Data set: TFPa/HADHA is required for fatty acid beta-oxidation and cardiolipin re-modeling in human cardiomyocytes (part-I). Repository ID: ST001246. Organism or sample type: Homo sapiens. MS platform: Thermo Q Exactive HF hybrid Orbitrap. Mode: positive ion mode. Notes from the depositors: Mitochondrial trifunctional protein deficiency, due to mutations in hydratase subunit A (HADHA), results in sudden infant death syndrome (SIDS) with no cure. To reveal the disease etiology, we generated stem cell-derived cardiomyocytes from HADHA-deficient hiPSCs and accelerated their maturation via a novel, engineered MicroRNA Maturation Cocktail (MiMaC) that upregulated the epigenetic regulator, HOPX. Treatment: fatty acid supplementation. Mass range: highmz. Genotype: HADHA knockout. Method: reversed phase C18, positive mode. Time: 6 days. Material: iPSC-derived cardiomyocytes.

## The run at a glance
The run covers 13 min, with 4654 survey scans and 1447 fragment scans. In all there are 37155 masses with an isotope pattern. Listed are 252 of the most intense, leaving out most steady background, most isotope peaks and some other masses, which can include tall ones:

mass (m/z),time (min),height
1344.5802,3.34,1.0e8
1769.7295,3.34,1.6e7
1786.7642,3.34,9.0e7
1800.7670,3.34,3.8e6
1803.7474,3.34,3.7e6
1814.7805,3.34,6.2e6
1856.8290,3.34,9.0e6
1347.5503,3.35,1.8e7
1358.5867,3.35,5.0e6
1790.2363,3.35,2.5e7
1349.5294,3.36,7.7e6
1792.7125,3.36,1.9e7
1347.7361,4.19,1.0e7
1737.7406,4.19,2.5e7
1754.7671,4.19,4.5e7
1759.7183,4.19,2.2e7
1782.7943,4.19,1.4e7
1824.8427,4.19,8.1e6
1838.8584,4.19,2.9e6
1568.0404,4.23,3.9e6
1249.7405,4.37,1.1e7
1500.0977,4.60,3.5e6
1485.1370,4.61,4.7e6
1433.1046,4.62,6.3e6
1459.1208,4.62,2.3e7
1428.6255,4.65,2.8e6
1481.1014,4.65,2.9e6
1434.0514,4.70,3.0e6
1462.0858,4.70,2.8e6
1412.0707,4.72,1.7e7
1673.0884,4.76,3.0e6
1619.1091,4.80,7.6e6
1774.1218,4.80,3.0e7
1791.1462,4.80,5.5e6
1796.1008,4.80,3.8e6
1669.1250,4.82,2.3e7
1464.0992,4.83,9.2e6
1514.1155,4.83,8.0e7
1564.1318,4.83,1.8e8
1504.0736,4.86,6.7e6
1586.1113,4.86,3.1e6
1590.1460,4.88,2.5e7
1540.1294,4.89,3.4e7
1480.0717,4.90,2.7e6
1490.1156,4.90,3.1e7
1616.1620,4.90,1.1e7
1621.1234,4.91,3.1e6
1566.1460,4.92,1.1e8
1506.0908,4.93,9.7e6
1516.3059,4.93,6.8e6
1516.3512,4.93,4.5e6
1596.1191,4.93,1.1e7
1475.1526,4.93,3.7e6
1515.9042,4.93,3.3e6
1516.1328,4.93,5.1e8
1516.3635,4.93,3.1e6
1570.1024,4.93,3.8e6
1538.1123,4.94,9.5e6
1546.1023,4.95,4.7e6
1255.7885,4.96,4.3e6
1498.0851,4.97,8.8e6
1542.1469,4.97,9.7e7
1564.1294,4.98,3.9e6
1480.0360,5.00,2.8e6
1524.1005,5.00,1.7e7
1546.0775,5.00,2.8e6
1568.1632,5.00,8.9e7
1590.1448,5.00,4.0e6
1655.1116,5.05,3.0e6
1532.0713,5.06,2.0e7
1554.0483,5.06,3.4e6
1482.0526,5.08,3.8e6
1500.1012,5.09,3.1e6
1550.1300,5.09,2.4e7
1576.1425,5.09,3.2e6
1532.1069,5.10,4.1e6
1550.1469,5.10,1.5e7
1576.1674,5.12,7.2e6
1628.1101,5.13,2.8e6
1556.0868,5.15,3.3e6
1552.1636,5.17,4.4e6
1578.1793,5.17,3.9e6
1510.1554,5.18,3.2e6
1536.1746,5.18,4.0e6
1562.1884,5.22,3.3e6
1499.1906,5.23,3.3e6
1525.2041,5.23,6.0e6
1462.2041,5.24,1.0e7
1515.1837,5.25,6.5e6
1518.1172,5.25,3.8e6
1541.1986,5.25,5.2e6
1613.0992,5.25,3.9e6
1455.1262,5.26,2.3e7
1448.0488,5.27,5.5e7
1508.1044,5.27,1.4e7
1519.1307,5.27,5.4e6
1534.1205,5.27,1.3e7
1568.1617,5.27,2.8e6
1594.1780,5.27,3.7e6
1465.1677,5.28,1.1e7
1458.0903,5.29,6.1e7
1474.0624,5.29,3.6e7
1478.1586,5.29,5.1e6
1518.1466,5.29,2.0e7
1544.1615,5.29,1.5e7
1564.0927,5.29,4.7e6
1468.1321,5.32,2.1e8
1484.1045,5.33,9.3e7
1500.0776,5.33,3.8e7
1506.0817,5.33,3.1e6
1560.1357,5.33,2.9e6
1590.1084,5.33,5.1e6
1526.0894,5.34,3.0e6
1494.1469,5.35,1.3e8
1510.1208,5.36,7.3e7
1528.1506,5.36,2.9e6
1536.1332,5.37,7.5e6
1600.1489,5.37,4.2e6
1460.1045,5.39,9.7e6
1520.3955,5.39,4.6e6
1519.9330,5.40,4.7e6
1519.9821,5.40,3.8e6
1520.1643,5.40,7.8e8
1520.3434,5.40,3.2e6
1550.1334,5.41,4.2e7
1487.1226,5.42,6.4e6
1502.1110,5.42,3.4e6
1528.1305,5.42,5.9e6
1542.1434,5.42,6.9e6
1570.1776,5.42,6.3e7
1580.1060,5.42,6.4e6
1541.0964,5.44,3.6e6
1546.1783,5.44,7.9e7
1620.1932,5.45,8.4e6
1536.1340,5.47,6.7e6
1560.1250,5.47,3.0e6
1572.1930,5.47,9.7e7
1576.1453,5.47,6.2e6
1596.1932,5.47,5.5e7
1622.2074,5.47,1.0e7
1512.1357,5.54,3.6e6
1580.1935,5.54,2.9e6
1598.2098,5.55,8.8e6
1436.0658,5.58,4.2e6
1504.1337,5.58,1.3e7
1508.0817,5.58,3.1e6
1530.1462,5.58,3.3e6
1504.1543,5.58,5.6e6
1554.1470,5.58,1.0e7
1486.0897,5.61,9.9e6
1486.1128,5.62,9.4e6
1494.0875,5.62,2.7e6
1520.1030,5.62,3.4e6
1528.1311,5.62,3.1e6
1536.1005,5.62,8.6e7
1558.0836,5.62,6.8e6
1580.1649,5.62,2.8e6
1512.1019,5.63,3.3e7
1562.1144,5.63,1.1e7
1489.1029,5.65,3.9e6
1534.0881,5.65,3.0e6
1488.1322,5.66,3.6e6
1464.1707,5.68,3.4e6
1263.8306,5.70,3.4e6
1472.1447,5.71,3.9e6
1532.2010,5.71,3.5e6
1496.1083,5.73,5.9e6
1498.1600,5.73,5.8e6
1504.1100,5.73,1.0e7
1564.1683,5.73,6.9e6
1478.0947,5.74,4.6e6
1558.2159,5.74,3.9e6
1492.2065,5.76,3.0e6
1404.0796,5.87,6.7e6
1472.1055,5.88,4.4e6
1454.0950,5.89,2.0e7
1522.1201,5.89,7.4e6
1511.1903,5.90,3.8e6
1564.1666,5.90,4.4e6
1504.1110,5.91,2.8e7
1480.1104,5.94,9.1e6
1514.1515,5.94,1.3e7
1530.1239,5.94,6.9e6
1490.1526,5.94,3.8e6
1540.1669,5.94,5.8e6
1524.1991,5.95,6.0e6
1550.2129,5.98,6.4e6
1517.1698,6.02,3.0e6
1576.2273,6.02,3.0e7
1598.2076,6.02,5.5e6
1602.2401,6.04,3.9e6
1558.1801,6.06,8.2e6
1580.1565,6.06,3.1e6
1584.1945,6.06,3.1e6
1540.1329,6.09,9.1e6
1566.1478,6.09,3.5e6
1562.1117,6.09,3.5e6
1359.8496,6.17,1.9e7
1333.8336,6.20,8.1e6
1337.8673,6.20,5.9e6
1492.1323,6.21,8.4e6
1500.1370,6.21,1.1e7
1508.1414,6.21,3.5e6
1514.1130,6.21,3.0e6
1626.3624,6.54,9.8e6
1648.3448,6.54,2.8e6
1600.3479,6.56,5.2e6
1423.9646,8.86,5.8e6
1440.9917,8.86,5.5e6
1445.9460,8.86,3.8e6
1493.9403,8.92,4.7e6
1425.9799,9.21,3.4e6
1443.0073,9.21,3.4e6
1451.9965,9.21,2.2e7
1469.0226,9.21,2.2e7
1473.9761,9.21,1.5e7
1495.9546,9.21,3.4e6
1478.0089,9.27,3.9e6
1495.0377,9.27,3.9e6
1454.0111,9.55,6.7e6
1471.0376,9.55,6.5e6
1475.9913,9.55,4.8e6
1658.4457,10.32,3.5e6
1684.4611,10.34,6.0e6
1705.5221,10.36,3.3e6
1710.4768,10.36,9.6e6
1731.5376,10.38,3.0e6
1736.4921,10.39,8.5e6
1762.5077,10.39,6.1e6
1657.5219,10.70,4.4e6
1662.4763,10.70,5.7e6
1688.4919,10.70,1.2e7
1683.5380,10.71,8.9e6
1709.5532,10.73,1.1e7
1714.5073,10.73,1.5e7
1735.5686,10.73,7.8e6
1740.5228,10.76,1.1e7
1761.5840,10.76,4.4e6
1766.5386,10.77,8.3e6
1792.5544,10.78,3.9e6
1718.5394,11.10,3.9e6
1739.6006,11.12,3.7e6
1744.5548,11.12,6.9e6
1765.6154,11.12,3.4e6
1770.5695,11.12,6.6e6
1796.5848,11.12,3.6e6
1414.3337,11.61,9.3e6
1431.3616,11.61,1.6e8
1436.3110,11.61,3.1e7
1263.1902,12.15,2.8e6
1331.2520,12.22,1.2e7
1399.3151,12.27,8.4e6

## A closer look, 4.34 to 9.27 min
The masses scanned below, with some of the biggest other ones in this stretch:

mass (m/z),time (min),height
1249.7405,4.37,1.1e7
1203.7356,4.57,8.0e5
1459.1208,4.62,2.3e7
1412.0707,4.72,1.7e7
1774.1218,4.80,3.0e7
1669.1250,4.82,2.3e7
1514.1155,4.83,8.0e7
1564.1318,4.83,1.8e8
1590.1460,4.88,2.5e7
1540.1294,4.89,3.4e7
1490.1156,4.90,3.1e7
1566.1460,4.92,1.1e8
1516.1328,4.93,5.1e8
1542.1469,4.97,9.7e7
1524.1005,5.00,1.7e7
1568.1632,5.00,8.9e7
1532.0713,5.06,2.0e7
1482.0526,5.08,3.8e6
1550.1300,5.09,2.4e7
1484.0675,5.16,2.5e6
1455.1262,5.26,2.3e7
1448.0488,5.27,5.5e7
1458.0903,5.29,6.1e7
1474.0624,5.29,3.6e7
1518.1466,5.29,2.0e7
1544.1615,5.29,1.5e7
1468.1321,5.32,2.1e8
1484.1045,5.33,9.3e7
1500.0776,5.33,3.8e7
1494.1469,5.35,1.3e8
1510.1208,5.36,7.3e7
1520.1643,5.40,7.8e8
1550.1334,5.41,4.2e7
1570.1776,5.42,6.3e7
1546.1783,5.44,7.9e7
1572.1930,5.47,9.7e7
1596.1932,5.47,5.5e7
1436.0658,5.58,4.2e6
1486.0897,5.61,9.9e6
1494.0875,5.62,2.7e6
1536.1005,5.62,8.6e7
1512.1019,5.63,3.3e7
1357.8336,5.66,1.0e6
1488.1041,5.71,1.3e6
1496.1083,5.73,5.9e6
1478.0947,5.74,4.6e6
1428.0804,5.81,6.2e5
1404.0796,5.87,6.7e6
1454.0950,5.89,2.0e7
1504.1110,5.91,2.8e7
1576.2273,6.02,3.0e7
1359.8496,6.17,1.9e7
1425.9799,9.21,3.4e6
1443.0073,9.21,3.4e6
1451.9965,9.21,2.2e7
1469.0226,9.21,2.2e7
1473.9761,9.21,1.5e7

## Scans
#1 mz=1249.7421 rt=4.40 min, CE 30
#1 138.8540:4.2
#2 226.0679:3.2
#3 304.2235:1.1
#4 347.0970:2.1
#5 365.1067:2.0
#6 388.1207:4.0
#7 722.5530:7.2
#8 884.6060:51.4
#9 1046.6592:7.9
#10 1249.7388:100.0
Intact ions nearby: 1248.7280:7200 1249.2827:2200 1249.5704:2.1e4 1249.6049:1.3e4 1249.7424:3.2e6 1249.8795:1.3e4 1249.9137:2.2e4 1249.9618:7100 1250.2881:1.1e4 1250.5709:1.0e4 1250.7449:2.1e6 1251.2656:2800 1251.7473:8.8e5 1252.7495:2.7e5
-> Tentatively CCCCCCCCCCCCCC=CC(O)C(COC1OC(CO)C(OC2OC(CO)C(OC3OC(CO)C(O)C(O)C3NC(C)=O)C(OC3OC(CO)C(O)C(O)C3O)C2O)C(O)C1O)NC(=O)CCCCCCCCCCCCCCC or a related isomer (C60H110N2O23, [M+Na]+). Confidence 0.52. Likely class: Sphingolipids.
Peaks: 1249.7388 C60H110N2NaO23+ (precursor); 1046.6592 C52H97NNaO18+; 388.1207 C14H23NNaO10+; 347.0970 C14H19O10+; 226.0679 C8H13NNaO5+

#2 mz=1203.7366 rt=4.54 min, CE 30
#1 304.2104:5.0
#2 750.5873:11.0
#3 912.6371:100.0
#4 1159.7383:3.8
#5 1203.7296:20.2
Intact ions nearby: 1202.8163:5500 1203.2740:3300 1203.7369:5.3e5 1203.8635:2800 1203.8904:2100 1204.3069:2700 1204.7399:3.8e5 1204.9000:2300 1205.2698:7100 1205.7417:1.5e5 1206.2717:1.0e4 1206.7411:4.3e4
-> C59H108N2NaO21+; most likely C59H108N2O21 as [M+Na]+. No structure assigned. Confidence 0.71.
Peaks: 1203.7296 C59H108N2NaO21+ (precursor); 304.2104 C15H30NO5+

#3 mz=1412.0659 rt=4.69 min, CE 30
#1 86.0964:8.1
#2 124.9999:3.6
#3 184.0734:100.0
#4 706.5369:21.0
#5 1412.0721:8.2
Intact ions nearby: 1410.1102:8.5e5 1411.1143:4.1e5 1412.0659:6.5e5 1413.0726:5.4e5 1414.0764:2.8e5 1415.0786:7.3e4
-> Tentative composition C76H153N2O16P2+. Confidence 0.51.
Peaks: 1412.0721 C76H153N2O16P2+ (precursor); 184.0734 C5H15NO4P+; 86.0964 C5H12N+

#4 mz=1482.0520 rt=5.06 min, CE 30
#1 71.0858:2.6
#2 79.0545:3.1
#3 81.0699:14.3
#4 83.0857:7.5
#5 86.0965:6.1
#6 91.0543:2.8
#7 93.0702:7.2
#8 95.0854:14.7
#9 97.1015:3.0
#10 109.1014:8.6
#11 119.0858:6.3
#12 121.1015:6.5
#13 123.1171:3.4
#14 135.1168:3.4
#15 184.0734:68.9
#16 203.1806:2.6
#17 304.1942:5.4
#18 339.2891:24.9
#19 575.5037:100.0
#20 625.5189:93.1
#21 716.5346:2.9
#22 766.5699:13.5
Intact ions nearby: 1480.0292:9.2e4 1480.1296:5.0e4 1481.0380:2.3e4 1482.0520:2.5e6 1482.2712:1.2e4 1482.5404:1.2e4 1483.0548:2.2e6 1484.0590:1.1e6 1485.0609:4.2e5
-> Small ions: 121.1015 C9H13+, 119.0858 C9H11+, 109.1014 C8H13+, 95.0854 C7H11+, 93.0702 C7H9+, 86.0965 C5H12N+, 83.0857 C6H11+, 81.0699 C6H9+. No formula scored well. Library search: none.

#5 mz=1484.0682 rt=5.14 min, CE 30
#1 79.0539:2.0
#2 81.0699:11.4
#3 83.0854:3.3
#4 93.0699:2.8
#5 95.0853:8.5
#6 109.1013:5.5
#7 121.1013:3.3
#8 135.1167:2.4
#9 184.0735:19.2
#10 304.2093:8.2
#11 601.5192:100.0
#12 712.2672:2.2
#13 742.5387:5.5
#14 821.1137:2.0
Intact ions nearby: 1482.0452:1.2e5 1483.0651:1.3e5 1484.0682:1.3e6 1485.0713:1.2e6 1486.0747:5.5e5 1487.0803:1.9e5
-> Small ions: 109.1013 C8H13+, 95.0853 C7H11+, 81.0699 C6H9+. No formula scored well. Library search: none.

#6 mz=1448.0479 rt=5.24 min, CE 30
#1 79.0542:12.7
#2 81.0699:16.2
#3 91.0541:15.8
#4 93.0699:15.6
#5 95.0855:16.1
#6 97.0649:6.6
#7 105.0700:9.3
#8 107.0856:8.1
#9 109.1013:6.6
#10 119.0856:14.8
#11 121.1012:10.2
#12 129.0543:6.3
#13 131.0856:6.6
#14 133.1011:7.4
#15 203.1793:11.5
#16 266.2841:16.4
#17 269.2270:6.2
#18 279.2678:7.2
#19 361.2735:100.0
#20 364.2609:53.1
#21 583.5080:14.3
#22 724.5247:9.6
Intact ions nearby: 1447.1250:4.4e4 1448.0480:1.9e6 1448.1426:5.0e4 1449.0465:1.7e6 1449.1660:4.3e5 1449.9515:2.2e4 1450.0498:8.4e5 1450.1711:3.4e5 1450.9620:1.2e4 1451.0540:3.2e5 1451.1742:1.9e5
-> Small ions: 133.1011 C10H13+, 131.0856 C10H11+, 121.1012 C9H13+, 119.0856 C9H11+, 109.1013 C8H13+, 107.0856 C8H11+, 105.0700 C8H9+, 97.0649 C6H9O+, 95.0855 C7H11+, 93.0699 C7H9+, 91.0541 C7H7+, 81.0699 C6H9+, 79.0542 C6H7+. Commonly read as 91.0541 (benzyl or tropylium), though other structures fit. No formula scored well. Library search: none.

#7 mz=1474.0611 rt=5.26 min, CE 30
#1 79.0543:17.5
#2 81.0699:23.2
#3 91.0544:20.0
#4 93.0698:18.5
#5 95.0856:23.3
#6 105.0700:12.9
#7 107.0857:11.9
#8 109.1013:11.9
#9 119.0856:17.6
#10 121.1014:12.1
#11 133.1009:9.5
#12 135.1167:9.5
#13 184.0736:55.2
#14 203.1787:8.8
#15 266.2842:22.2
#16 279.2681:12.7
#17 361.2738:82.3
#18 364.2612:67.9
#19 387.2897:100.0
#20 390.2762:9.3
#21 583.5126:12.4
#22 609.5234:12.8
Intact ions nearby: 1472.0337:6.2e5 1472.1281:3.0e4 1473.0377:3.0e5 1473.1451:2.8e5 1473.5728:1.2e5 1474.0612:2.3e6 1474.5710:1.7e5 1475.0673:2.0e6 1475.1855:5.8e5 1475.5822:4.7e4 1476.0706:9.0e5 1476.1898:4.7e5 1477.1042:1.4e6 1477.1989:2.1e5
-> Small ions: 135.1167 C10H15+, 133.1009 C10H13+, 121.1014 C9H13+, 119.0856 C9H11+, 109.1013 C8H13+, 107.0857 C8H11+, 105.0700 C8H9+, 95.0856 C7H11+, 93.0698 C7H9+, 91.0544 C7H7+, 81.0699 C6H9+, 79.0543 C6H7+. Commonly read as 91.0544 (benzyl or tropylium), though other structures fit. No formula scored well. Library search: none.

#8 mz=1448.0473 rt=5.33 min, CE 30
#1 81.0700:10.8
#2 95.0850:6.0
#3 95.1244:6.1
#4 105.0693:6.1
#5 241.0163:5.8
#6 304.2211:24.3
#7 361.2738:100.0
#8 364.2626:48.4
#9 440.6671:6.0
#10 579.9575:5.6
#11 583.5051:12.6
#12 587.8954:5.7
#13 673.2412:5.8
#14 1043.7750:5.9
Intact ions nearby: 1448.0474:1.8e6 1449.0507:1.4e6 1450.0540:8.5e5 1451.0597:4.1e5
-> Small ions: 105.0693 C8H9+, 95.0850 C7H11+, 81.0700 C6H9+. No formula scored well. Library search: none.

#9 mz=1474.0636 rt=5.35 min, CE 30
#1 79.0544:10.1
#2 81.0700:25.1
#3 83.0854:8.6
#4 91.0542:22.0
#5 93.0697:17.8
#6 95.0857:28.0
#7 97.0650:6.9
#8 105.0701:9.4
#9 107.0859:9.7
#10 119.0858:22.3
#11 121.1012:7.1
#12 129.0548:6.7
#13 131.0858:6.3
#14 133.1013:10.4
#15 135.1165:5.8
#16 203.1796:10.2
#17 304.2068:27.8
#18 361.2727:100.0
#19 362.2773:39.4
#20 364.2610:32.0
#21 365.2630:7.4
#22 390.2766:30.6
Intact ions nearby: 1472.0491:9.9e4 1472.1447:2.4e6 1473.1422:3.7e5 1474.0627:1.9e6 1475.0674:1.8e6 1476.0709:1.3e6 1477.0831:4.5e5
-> Small ions: 135.1165 C10H15+, 133.1013 C10H13+, 131.0858 C10H11+, 129.0548 C6H9O3+, 121.1012 C9H13+, 119.0858 C9H11+, 107.0859 C8H11+, 105.0701 C8H9+, 97.0650 C6H9O+, 95.0857 C7H11+, 93.0697 C7H9+, 91.0542 C7H7+, 83.0854 C6H11+, 81.0700 C6H9+, 79.0544 C6H7+. Commonly read as 91.0542 (benzyl or tropylium), though other structures fit. No formula scored well. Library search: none.

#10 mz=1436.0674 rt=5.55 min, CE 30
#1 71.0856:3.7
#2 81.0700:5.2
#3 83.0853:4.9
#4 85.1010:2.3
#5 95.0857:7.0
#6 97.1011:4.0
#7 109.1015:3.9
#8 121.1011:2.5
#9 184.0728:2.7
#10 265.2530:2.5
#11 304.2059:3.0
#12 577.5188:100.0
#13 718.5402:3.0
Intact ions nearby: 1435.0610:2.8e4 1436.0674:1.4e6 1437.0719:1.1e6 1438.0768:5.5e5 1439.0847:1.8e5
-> Small ions: 95.0857 C7H11+, 81.0700 C6H9+. No formula scored well. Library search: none.

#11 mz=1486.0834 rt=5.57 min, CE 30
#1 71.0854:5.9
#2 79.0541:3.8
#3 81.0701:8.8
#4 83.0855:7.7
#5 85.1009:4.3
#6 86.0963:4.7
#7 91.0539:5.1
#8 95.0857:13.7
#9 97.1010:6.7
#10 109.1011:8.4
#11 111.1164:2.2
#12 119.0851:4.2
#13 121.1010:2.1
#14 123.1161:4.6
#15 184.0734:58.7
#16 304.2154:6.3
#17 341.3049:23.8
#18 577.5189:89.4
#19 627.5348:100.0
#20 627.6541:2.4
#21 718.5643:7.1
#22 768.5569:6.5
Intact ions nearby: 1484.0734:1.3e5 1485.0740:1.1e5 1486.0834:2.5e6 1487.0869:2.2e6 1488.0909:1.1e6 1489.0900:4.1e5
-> Small ions: 109.1011 C8H13+, 97.1010 C7H13+, 95.0857 C7H11+, 91.0539 C7H7+, 83.0855 C6H11+, 81.0701 C6H9+, 71.0854 C5H11+. No formula scored well. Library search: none.

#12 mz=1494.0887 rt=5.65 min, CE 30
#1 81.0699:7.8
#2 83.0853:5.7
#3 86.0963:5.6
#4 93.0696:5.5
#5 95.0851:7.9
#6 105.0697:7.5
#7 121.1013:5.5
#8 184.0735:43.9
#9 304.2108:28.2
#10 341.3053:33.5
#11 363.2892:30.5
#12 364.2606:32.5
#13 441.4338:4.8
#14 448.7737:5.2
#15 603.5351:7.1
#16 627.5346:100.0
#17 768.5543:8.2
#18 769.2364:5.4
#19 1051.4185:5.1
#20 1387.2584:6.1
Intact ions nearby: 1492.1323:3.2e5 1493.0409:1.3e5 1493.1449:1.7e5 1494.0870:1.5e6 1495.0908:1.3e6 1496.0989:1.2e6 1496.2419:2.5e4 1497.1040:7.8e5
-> Small ions: 121.1013 C9H13+, 105.0697 C8H9+, 95.0851 C7H11+, 93.0696 C7H9+, 86.0963 C5H12N+, 83.0853 C6H11+, 81.0699 C6H9+. No formula scored well. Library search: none.

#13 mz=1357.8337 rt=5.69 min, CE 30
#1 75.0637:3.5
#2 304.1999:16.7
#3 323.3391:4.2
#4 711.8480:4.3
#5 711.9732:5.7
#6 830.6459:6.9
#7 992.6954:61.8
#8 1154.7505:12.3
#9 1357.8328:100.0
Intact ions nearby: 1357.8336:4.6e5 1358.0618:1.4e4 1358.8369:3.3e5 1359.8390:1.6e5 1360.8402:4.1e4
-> Tentative composition C68H122N2NaO23+. Confidence 0.62.
Peaks: 1357.8328 C68H122N2NaO23+ (precursor); 1154.7505 C60H109NNaO18+

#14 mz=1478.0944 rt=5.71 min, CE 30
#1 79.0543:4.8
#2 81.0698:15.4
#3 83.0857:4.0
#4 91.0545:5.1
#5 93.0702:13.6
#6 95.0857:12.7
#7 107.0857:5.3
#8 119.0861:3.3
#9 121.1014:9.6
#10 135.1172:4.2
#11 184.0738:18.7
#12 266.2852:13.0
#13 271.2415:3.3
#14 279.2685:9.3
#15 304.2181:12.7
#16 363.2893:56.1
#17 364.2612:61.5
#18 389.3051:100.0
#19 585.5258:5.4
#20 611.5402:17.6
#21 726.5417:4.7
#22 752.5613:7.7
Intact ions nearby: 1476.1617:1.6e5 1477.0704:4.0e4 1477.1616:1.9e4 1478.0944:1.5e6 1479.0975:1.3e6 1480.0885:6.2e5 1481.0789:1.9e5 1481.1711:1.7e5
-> Small ions: 121.1014 C9H13+, 107.0857 C8H11+, 95.0857 C7H11+, 93.0702 C7H9+, 91.0545 C7H7+, 81.0698 C6H9+. No formula scored well. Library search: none.

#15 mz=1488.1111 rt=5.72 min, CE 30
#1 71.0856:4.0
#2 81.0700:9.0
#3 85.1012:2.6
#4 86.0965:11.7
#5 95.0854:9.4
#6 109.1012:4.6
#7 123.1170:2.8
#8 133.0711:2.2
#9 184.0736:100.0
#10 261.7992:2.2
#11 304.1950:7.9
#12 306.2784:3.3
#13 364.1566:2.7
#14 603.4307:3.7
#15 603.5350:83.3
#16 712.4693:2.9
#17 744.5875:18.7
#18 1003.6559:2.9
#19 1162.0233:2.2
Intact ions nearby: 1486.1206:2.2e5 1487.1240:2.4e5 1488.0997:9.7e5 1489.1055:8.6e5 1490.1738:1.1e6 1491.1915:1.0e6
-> Small ions: 95.0854 C7H11+, 86.0965 C5H12N+, 81.0700 C6H9+. No formula scored well. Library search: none.

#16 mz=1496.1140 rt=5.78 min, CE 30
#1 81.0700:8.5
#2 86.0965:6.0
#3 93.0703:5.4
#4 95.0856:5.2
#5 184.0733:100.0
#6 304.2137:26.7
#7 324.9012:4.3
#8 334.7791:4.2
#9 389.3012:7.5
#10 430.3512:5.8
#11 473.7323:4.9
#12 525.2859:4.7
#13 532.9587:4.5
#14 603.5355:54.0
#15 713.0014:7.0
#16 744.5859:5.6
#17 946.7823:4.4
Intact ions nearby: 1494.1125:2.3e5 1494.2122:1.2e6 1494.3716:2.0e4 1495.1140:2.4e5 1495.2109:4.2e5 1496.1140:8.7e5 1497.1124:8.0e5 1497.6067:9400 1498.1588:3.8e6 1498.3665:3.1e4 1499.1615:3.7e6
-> Small ions: 95.0856 C7H11+, 93.0703 C7H9+, 86.0965 C5H12N+, 81.0700 C6H9+. No formula scored well. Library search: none.

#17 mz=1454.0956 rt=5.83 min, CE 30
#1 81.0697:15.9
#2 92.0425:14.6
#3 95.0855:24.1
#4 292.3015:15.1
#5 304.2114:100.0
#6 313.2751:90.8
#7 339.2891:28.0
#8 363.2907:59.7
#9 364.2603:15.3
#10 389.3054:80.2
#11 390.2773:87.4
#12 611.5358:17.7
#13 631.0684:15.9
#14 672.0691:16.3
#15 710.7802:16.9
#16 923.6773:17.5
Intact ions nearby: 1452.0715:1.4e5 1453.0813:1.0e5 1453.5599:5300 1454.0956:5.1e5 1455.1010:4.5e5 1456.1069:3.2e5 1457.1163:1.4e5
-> Small ions: 95.0855 C7H11+, 81.0697 C6H9+. No formula scored well. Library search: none.

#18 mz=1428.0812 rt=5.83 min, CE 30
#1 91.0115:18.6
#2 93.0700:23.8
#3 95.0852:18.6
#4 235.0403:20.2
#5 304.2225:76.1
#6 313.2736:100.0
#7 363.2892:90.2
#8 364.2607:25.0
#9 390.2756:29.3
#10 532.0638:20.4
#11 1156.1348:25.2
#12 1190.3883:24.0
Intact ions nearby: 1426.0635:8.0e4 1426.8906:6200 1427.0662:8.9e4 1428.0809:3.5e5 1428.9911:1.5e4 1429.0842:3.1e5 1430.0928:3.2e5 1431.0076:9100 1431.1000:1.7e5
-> Small ions: 95.0852 C7H11+, 93.0700 C7H9+. No formula scored well. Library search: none.

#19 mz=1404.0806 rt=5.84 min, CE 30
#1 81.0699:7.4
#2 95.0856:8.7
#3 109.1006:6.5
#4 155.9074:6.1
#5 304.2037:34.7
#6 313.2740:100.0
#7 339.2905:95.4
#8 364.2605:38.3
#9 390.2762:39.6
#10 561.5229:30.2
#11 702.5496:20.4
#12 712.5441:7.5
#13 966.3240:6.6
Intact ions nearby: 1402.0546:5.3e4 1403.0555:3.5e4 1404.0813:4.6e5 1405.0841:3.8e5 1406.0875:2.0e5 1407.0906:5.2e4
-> Small ions: 109.1006 C8H13+, 95.0856 C7H11+, 81.0699 C6H9+. No formula scored well. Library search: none.

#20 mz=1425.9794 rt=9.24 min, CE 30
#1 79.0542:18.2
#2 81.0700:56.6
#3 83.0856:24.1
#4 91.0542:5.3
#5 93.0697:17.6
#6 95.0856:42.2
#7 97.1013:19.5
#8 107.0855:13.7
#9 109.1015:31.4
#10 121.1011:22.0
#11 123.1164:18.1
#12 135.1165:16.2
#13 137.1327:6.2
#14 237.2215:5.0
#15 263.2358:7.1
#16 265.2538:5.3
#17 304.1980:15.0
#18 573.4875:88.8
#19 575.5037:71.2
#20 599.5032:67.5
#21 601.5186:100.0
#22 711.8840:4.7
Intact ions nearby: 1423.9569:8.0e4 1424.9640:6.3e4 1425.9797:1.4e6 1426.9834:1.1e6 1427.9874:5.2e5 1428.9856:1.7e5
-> Composition C79H143O17P2+; not identified further. Much of the strong signal is not assigned to this ion.

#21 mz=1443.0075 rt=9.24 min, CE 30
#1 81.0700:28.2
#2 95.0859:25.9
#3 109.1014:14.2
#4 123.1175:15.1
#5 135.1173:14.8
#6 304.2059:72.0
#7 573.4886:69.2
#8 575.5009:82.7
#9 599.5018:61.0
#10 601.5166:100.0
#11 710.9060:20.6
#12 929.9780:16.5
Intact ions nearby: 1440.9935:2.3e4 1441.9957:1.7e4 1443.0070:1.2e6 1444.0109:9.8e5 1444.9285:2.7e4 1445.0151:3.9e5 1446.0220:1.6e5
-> Composition C79H146NO17P2+; not identified further. This scan alone may not settle the call. Much of the strong signal is not assigned to this ion.

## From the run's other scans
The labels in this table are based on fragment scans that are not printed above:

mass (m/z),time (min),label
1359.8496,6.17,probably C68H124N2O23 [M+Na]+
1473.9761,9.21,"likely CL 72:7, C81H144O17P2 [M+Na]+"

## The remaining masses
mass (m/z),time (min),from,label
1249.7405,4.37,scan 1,"tentatively CCCCCCCCCCCCCC=CC(O)C(COC1OC(CO)C(OC2OC(CO)C(OC3OC(CO)C(O)C(O)C3NC(C)=O)C(OC3OC(CO)C(O)C(O)C3O)C2O)C(O)C1O)NC(=O)CCCCCCCCCCCCCCC or an isomer, C60H110N2O23 [M+Na]+"
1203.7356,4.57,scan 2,probably C59H108N2O21 [M+Na]+
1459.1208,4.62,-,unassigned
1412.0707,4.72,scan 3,tentatively C76H153N2O16P2+
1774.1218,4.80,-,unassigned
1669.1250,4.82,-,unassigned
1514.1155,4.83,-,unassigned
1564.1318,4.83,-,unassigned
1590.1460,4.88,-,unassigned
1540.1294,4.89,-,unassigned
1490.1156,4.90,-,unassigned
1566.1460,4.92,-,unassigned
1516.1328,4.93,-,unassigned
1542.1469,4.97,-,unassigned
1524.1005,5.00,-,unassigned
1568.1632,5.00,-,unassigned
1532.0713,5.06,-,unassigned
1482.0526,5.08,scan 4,unassigned
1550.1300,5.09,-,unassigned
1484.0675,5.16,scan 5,unassigned
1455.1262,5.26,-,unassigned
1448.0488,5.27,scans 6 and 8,unassigned
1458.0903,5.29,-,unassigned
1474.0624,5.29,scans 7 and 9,unassigned
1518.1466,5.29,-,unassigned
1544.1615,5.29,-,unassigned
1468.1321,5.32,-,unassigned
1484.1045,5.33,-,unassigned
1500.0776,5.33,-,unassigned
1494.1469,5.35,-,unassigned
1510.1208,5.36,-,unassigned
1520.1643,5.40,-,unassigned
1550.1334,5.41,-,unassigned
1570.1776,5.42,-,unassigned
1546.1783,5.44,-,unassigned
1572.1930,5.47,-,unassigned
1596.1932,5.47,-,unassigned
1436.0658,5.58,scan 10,unassigned
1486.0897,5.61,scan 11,unassigned
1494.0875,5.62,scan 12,unassigned
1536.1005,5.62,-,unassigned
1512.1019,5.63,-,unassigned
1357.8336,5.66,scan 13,tentatively C68H122N2NaO23+
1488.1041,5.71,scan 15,unassigned
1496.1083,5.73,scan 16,unassigned
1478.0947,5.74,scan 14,unassigned
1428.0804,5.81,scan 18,unassigned
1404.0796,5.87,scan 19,unassigned
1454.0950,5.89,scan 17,unassigned
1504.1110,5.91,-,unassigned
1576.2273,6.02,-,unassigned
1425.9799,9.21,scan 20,probably C79H143O17P2+ (the spectrum may be mixed)
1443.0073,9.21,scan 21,probably C79H146NO17P2+ (the spectrum may be mixed)
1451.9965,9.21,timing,probably [M+H]+ of the molecule that gives 1473.9761 (likely CL 72:7)
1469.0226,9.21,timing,probably [M+NH4]+ of the molecule that gives 1473.9761 (likely CL 72:7)

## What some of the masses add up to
- At 9.21 min, 3 masses probably come from one molecule, likely CL 72:7 (C81H144O17P2): 1473.9761 [M+Na]+, 1451.9965 [M+H]+ and 1469.0226 [M+NH4]+.